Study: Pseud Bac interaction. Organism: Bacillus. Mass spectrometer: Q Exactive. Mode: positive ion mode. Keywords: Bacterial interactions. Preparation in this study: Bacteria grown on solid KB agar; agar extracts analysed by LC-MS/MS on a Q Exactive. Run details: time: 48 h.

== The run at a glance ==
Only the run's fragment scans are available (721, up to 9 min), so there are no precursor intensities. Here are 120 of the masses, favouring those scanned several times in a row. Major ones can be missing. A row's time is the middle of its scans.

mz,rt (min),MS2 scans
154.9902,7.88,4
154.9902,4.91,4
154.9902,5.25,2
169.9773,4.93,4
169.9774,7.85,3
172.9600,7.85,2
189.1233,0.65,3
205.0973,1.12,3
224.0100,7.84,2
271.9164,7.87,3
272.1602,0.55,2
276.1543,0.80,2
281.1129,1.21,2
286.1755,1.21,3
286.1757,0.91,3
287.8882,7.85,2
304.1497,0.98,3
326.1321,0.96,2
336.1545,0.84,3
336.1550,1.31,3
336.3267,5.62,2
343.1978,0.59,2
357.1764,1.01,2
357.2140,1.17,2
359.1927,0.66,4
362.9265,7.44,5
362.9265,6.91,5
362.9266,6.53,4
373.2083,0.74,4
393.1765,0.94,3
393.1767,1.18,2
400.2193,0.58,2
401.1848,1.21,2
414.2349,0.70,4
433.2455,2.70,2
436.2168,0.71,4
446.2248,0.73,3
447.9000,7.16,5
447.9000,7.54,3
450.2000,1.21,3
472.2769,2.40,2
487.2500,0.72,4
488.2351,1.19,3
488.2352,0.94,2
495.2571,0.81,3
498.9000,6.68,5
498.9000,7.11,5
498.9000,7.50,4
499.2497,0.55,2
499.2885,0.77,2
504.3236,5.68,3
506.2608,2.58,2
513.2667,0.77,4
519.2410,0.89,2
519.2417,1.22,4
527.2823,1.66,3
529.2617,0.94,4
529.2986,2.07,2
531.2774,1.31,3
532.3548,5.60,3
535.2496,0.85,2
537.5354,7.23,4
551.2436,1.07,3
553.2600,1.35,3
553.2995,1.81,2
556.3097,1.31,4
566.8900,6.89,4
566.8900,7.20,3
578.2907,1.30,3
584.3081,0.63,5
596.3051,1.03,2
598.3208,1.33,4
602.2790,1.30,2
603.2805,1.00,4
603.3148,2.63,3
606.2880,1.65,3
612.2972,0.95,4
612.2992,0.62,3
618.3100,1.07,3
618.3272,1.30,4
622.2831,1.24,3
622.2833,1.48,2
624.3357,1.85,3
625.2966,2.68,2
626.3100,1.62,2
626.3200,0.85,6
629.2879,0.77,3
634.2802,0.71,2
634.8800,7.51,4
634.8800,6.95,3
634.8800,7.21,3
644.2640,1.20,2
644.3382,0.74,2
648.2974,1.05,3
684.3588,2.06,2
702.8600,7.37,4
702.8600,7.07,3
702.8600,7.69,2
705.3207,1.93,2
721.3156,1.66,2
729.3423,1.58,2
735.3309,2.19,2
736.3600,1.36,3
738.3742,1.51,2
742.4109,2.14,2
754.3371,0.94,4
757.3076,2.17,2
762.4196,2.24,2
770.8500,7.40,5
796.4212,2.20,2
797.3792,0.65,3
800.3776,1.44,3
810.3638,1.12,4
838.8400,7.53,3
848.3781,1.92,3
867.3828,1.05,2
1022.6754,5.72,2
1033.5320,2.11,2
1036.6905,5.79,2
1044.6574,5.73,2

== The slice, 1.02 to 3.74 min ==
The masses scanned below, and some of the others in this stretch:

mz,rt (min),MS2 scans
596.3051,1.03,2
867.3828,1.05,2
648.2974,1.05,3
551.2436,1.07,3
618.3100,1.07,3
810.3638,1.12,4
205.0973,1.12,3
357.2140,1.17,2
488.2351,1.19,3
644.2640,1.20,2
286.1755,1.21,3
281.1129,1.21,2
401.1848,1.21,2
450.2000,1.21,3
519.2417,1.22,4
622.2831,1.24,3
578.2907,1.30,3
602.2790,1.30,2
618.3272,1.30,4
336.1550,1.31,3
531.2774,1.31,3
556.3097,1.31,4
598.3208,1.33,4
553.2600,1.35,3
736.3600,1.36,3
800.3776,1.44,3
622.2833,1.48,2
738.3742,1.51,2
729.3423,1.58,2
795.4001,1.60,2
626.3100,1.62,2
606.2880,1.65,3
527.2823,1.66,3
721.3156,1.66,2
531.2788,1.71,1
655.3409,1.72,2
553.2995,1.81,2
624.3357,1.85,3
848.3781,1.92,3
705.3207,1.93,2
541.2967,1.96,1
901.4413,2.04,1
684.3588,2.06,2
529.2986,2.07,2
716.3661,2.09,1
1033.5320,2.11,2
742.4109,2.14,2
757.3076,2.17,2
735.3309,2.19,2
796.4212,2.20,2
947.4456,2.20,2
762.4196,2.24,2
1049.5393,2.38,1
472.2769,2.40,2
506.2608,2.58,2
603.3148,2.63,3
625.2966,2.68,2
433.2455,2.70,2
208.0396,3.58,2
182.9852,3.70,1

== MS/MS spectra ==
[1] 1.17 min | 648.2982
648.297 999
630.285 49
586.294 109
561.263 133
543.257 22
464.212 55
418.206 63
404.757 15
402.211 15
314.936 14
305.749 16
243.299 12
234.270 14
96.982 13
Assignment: Ion formula probably C27H43N7NaO10+. Estimated probability 0.66.
Annotated peaks: 648.297 C27H43N7NaO10+ (precursor); 630.285 C27H41N7NaO9+; 561.263 C24H38N6NaO8+; 543.257 C26H35N6O7+; 464.212 C19H31N5NaO7+

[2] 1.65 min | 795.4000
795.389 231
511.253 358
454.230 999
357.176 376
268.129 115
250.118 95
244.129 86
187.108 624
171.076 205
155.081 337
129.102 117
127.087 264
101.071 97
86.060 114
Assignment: Ion formula probably C34H55N10O12+. Estimated probability 0.59.
Annotated peaks: 268.129 C12H18N3O4+; 244.129 C10H18N3O4+; 187.108 C8H15N2O3+; 171.076 C7H11N2O3+; 129.102 C6H13N2O+; 127.087 C6H11N2O+; 101.071 C4H9N2O+; 86.060 C4H8NO+

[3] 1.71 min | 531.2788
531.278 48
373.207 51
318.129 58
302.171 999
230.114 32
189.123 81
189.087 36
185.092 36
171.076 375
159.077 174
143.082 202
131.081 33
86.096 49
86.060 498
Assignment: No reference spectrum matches. No formula scored well. Fragments with one fitting formula: 171.076 C7H11N2O3+, 159.077 C6H11N2O3+, 143.082 C6H11N2O2+, 86.060 C4H8NO+.

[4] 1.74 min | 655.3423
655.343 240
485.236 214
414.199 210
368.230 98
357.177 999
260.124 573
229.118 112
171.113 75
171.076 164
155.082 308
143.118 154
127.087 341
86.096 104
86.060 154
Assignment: Ion formula probably C28H47N8O10+. Estimated probability 0.58.
Annotated peaks: 655.343 C28H47N8O10+ (precursor); 485.236 C20H33N6O8+; 414.199 C17H28N5O7+; 368.230 C17H30N5O4+; 260.124 C10H18N3O5+; 229.118 C10H17N2O4+; 171.113 C8H15N2O2+; 171.076 C7H11N2O3+; 143.118 C7H15N2O+; 127.087 C6H11N2O+; 86.096 C5H12N+; 86.060 C4H8NO+

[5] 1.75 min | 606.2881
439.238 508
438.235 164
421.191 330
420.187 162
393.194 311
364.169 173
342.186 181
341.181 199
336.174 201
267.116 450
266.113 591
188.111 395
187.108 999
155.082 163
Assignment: Ion C27H40N7O9+, likely [M+H]+ of C27H39N7O9; structure open. A better scan would help confirm this. Estimated probability 0.89.
Chance of each structure for C27H39N7O9 [M+H]+: CC(NC(=O)C1CCCN1C(=O)CNC(=O)C1CCCN1C(=O)C1CCCN1C(=O)CNC(=O)C1CCC(=O)N1)C(=O)O (in silico) (0.18); other (0.82)
Annotated peaks: 438.235 C20H32N5O6+; 421.191 C14H27N7O8+•; 420.187 C19H26N5O6+; 267.116 C21H15+; 266.113 C12H16N3O4+; 187.108 C8H15N2O3+

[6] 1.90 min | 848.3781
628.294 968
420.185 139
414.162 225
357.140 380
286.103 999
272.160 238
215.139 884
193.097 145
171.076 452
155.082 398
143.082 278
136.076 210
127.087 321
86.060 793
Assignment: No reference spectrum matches. No formula scored well. Fragments with one fitting formula: 171.076 C7H11N2O3+, 143.082 C6H11N2O2+, 136.076 C8H10NO+, 127.087 C6H11N2O+, 86.060 C4H8NO+.

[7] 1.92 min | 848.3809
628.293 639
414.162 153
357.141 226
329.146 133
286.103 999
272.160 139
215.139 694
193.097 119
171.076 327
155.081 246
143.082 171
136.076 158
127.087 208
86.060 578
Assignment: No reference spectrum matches. No formula scored well. Fragments with one fitting formula: 171.076 C7H11N2O3+, 143.082 C6H11N2O2+, 136.076 C8H10NO+, 127.087 C6H11N2O+, 86.060 C4H8NO+.

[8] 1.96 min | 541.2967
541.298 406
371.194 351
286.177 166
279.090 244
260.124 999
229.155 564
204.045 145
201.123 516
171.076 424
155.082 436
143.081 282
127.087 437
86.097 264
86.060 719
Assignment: Ion C24H41N6O8+, likely [M+H]+ of C24H40N6O8; structure open. A better scan would help confirm this. Estimated probability 0.84.
Annotated peaks: 541.298 C24H41N6O8+ (precursor); 371.194 C16H27N4O6+; 286.177 C13H24N3O4+; 260.124 C10H18N3O5+; 229.155 C11H21N2O3+; 201.123 C9H17N2O3+; 171.076 C7H11N2O3+; 143.081 C6H11N2O2+; 127.087 C6H11N2O+; 86.097 C5H12N+; 86.060 C4H8NO+

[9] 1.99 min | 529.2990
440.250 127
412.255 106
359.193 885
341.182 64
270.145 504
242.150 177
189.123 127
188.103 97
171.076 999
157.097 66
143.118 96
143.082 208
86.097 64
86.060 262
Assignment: Ion C23H41N6O8+, likely [M+H]+ of C23H40N6O8; structure open. Estimated probability 0.88.
Annotated peaks: 440.250 C20H34N5O6+; 412.255 C19H34N5O5+; 359.193 C15H27N4O6+; 341.182 C15H25N4O5+; 270.145 C12H20N3O4+; 242.150 C11H20N3O3+; 189.123 C8H17N2O3+; 188.103 C7H14N3O3+; 171.076 C7H11N2O3+; 157.097 C7H13N2O2+; 143.118 C7H15N2O+; 143.082 C6H11N2O2+; 86.097 C5H12N+; 86.060 C4H8NO+

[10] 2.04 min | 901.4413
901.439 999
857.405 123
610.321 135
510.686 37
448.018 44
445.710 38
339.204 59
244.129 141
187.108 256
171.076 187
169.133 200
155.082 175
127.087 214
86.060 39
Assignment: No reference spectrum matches. No formula scored well. Fragments with one fitting formula: 171.076 C7H11N2O3+, 169.133 C9H17N2O+, 127.087 C6H11N2O+, 86.060 C4H8NO+.

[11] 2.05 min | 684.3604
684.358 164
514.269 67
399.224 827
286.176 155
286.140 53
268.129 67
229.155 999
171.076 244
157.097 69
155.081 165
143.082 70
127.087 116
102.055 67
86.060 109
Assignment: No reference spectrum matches. Candidate ion formulas, none certain: C35H50N5O9+ 0.35. Fragments with one fitting formula: 171.076 C7H11N2O3+, 157.097 C7H13N2O2+, 143.082 C6H11N2O2+, 127.087 C6H11N2O+, 102.055 C4H8NO2+, 86.060 C4H8NO+.

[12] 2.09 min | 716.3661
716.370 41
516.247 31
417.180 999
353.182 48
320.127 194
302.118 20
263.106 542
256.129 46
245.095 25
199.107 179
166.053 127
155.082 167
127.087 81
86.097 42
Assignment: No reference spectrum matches. No formula scored well. Fragments with one fitting formula: 127.087 C6H11N2O+.

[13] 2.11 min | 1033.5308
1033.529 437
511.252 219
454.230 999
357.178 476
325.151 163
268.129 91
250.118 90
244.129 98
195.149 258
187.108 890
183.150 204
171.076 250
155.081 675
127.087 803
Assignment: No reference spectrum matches. No formula scored well. Fragments with one fitting formula: 171.076 C7H11N2O3+, 127.087 C6H11N2O+.

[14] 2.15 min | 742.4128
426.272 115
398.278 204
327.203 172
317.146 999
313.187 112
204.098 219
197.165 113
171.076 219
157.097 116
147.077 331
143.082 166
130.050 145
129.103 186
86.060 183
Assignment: Ion formula probably C32H56N9O11+. Estimated probability 0.78.
Annotated peaks: 398.278 C20H32N9+; 317.146 C12H21N4O6+; 313.187 C14H25N4O4+; 204.098 C7H14N3O4+; 197.165 C11H21N2O+; 171.076 C7H11N2O3+; 157.097 C7H13N2O2+; 147.077 C5H11N2O3+; 143.082 C6H11N2O2+; 130.050 C5H8NO3+; 129.103 C6H13N2O+; 86.060 C4H8NO+

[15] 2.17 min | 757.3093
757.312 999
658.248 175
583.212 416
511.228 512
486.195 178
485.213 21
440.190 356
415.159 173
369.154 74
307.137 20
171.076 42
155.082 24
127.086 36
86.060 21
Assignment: Ion formula probably C32H46N8NaO12+. Estimated probability 0.51.
Annotated peaks: 757.312 C32H46N8NaO12+ (precursor); 658.248 C29H36N7O11+; 171.076 C7H11N2O3+; 127.086 C6H11N2O+; 86.060 C4H8NO+

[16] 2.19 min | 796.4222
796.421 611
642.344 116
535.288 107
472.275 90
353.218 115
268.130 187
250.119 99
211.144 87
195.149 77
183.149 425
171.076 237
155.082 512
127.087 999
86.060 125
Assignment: Ion C35H58N9O12+, likely [M+H]+ of C35H57N9O12; structure open. Estimated probability 0.89.
Annotated peaks: 796.421 C35H58N9O12+ (precursor); 268.130 C12H18N3O4+; 250.119 C12H16N3O3+; 211.144 C11H19N2O2+; 195.149 C11H19N2O+; 183.149 C10H19N2O+; 171.076 C7H11N2O3+; 127.087 C6H11N2O+; 86.060 C4H8NO+

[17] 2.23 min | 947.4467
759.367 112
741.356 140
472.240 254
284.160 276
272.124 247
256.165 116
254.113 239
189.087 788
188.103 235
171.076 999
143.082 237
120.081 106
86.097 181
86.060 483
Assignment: Tentatively CC(C)CC(NC(=O)CNC(=O)C1CC(O)CN1C(=O)C(NC(=O)CNC(=O)C1CC(O)CN1C(=O)C(Cc1ccccc1)NC(=O)CN)C(C)O)C(=O)N1CC(O)CC1C(=O)NCC(=O)O or a related isomer (C42H62N10O15, [M+H]+). Estimated probability 0.56.
Annotated peaks: 284.160 C13H22N3O4+; 272.124 C11H18N3O5+; 256.165 C12H22N3O3+; 254.113 C11H16N3O4+; 189.087 C7H13N2O4+; 188.103 C7H14N3O3+; 171.076 C7H11N2O3+; 143.082 C6H11N2O2+; 120.081 C8H10N+; 86.097 C5H12N+; 86.060 C4H8NO+

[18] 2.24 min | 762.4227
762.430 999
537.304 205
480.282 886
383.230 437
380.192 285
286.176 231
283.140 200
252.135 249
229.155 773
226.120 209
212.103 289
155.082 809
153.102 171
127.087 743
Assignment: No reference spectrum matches. No formula scored well. Fragments with one fitting formula: 153.102 C8H13N2O+, 127.087 C6H11N2O+.

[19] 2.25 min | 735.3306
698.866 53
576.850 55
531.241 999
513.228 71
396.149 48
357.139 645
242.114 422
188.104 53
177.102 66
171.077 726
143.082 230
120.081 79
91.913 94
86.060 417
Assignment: Ion C32H47N8O12+, likely [M+H]+ of C32H46N8O12; structure open. Estimated probability 0.78.
Chance of each structure for C32H46N8O12 [M+H]+: CC(NC(=O)CNC(=O)C1CC(O)CN1C(=O)C(Cc1ccccc1)NC(=O)CN)C(=O)NC(CC(=O)O)C(=O)NCC(=O)NC(C(=O)O)C(C)C (in silico) (0.14); other (0.86)
Annotated peaks: 531.241 C21H35N6O10+; 242.114 C10H16N3O4+; 177.102 C10H13N2O+; 171.077 C7H11N2O3+; 143.082 C6H11N2O2+; 120.081 C8H10N+; 86.060 C4H8NO+

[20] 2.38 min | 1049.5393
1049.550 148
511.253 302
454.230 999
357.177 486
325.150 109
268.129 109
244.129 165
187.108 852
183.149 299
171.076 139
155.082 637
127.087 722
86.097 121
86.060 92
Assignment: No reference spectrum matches. No formula scored well. Fragments with one fitting formula: 171.076 C7H11N2O3+, 127.087 C6H11N2O+, 86.097 C5H12N+, 86.060 C4H8NO+.

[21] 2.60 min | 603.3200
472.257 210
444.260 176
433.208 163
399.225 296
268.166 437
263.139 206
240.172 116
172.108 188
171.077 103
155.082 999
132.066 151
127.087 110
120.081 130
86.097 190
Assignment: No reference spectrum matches. No formula scored well. Fragments with one fitting formula: 172.108 C7H14N3O2+, 171.077 C7H11N2O3+, 132.066 C5H10NO3+, 127.087 C6H11N2O+, 120.081 C8H10N+, 86.097 C5H12N+.

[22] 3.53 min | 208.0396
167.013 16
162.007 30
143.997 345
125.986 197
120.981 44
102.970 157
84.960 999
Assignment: Reads as calcium adduct ion (CaC7H10N3O2+). Estimated probability 0.80.

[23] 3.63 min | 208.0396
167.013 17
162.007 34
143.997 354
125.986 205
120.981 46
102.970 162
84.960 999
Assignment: Reads as calcium adduct ion (CaC7H10N3O2+). Estimated probability 0.80.

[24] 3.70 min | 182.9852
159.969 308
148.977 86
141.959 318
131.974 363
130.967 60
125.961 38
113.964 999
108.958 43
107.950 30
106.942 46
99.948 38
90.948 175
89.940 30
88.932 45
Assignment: Likely inorganic or metal-containing ion. Estimated probability 0.80.

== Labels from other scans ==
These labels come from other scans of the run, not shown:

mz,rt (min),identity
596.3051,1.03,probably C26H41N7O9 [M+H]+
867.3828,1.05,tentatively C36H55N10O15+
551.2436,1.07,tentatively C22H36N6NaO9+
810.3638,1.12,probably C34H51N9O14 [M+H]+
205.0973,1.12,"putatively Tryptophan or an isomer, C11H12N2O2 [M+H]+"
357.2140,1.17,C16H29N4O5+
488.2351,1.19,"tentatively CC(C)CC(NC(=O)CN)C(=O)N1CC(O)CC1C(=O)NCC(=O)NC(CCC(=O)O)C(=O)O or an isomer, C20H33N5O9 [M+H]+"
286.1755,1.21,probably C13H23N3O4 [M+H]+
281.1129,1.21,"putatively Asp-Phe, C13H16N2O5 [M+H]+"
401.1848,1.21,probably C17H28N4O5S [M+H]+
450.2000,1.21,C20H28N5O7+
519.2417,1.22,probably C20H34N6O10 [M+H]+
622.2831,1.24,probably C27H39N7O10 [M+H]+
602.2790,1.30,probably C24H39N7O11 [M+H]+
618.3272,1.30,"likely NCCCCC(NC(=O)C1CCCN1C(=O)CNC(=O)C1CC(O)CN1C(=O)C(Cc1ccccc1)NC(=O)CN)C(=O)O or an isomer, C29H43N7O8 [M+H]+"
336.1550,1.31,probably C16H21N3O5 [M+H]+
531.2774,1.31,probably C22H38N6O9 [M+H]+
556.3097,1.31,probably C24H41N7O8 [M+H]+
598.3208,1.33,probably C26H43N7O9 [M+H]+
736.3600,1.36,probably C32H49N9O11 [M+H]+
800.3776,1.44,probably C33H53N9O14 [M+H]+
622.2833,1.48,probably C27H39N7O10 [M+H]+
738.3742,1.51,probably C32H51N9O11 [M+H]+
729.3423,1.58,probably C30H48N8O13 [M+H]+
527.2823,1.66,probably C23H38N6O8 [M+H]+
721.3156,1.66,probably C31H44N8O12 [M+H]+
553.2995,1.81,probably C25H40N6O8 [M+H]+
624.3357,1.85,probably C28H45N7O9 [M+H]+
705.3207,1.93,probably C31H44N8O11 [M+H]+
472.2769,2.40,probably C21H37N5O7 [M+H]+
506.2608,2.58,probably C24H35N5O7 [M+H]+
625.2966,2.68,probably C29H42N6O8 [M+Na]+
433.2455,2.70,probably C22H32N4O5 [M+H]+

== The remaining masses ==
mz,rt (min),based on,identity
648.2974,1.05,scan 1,tentatively C27H43N7NaO10+
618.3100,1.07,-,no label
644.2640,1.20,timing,probably [M+Na]+ of the molecule that gives 622.2831 (C27H39N7O10)
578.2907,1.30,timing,probably [M+Na]+ of the molecule that gives 556.3097 (C24H41N7O8)
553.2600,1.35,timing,probably [M+Na]+ of the molecule that gives 531.2774 (C22H38N6O9)
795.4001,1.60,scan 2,tentatively C34H55N10O12+
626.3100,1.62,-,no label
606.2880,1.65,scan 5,probably C27H39N7O9 [M+H]+
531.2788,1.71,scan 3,no label
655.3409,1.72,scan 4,tentatively C28H47N8O10+
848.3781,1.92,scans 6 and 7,no label
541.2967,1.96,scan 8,probably C24H40N6O8 [M+H]+
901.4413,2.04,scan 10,no label
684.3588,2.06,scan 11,no label
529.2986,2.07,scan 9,probably C23H40N6O8 [M+H]+
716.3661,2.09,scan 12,no label
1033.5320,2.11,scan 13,no label
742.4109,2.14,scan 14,tentatively C32H56N9O11+
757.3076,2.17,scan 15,tentatively C32H46N8NaO12+
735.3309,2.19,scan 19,probably C32H46N8O12 [M+H]+
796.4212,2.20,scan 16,probably C35H57N9O12 [M+H]+
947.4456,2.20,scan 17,"tentatively CC(C)CC(NC(=O)CNC(=O)C1CC(O)CN1C(=O)C(NC(=O)CNC(=O)C1CC(O)CN1C(=O)C(Cc1ccccc1)NC(=O)CN)C(C)O)C(=O)N1CC(O)CC1C(=O)NCC(=O)O or an isomer, C42H62N10O15 [M+H]+"
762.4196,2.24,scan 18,no label
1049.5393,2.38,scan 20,no label
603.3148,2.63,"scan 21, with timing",probably [M+H]+ of the molecule that gives 625.2966 (C29H42N6O8)
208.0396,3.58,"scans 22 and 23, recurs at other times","probably a calcium adduct ion (perhaps background, or a peak's tail)"
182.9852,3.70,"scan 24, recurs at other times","probably an inorganic or metal-containing ion (perhaps background, or a peak's tail)"

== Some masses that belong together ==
- At 1.24 min, 2 masses probably come from one molecule, C27H39N7O10: 622.2831 [M+H]+ and 644.2640 [M+Na]+.
- At 1.31 min, 2 masses probably come from one molecule, C22H38N6O9: 531.2774 [M+H]+ and 553.2600 [M+Na]+.
- At 1.31 min, 2 masses probably come from one molecule, C24H41N7O8: 556.3097 [M+H]+ and 578.2907 [M+Na]+.
- At 2.68 min, 2 masses probably come from one molecule, C29H42N6O8: 625.2966 [M+Na]+ and 603.3148 [M+H]+.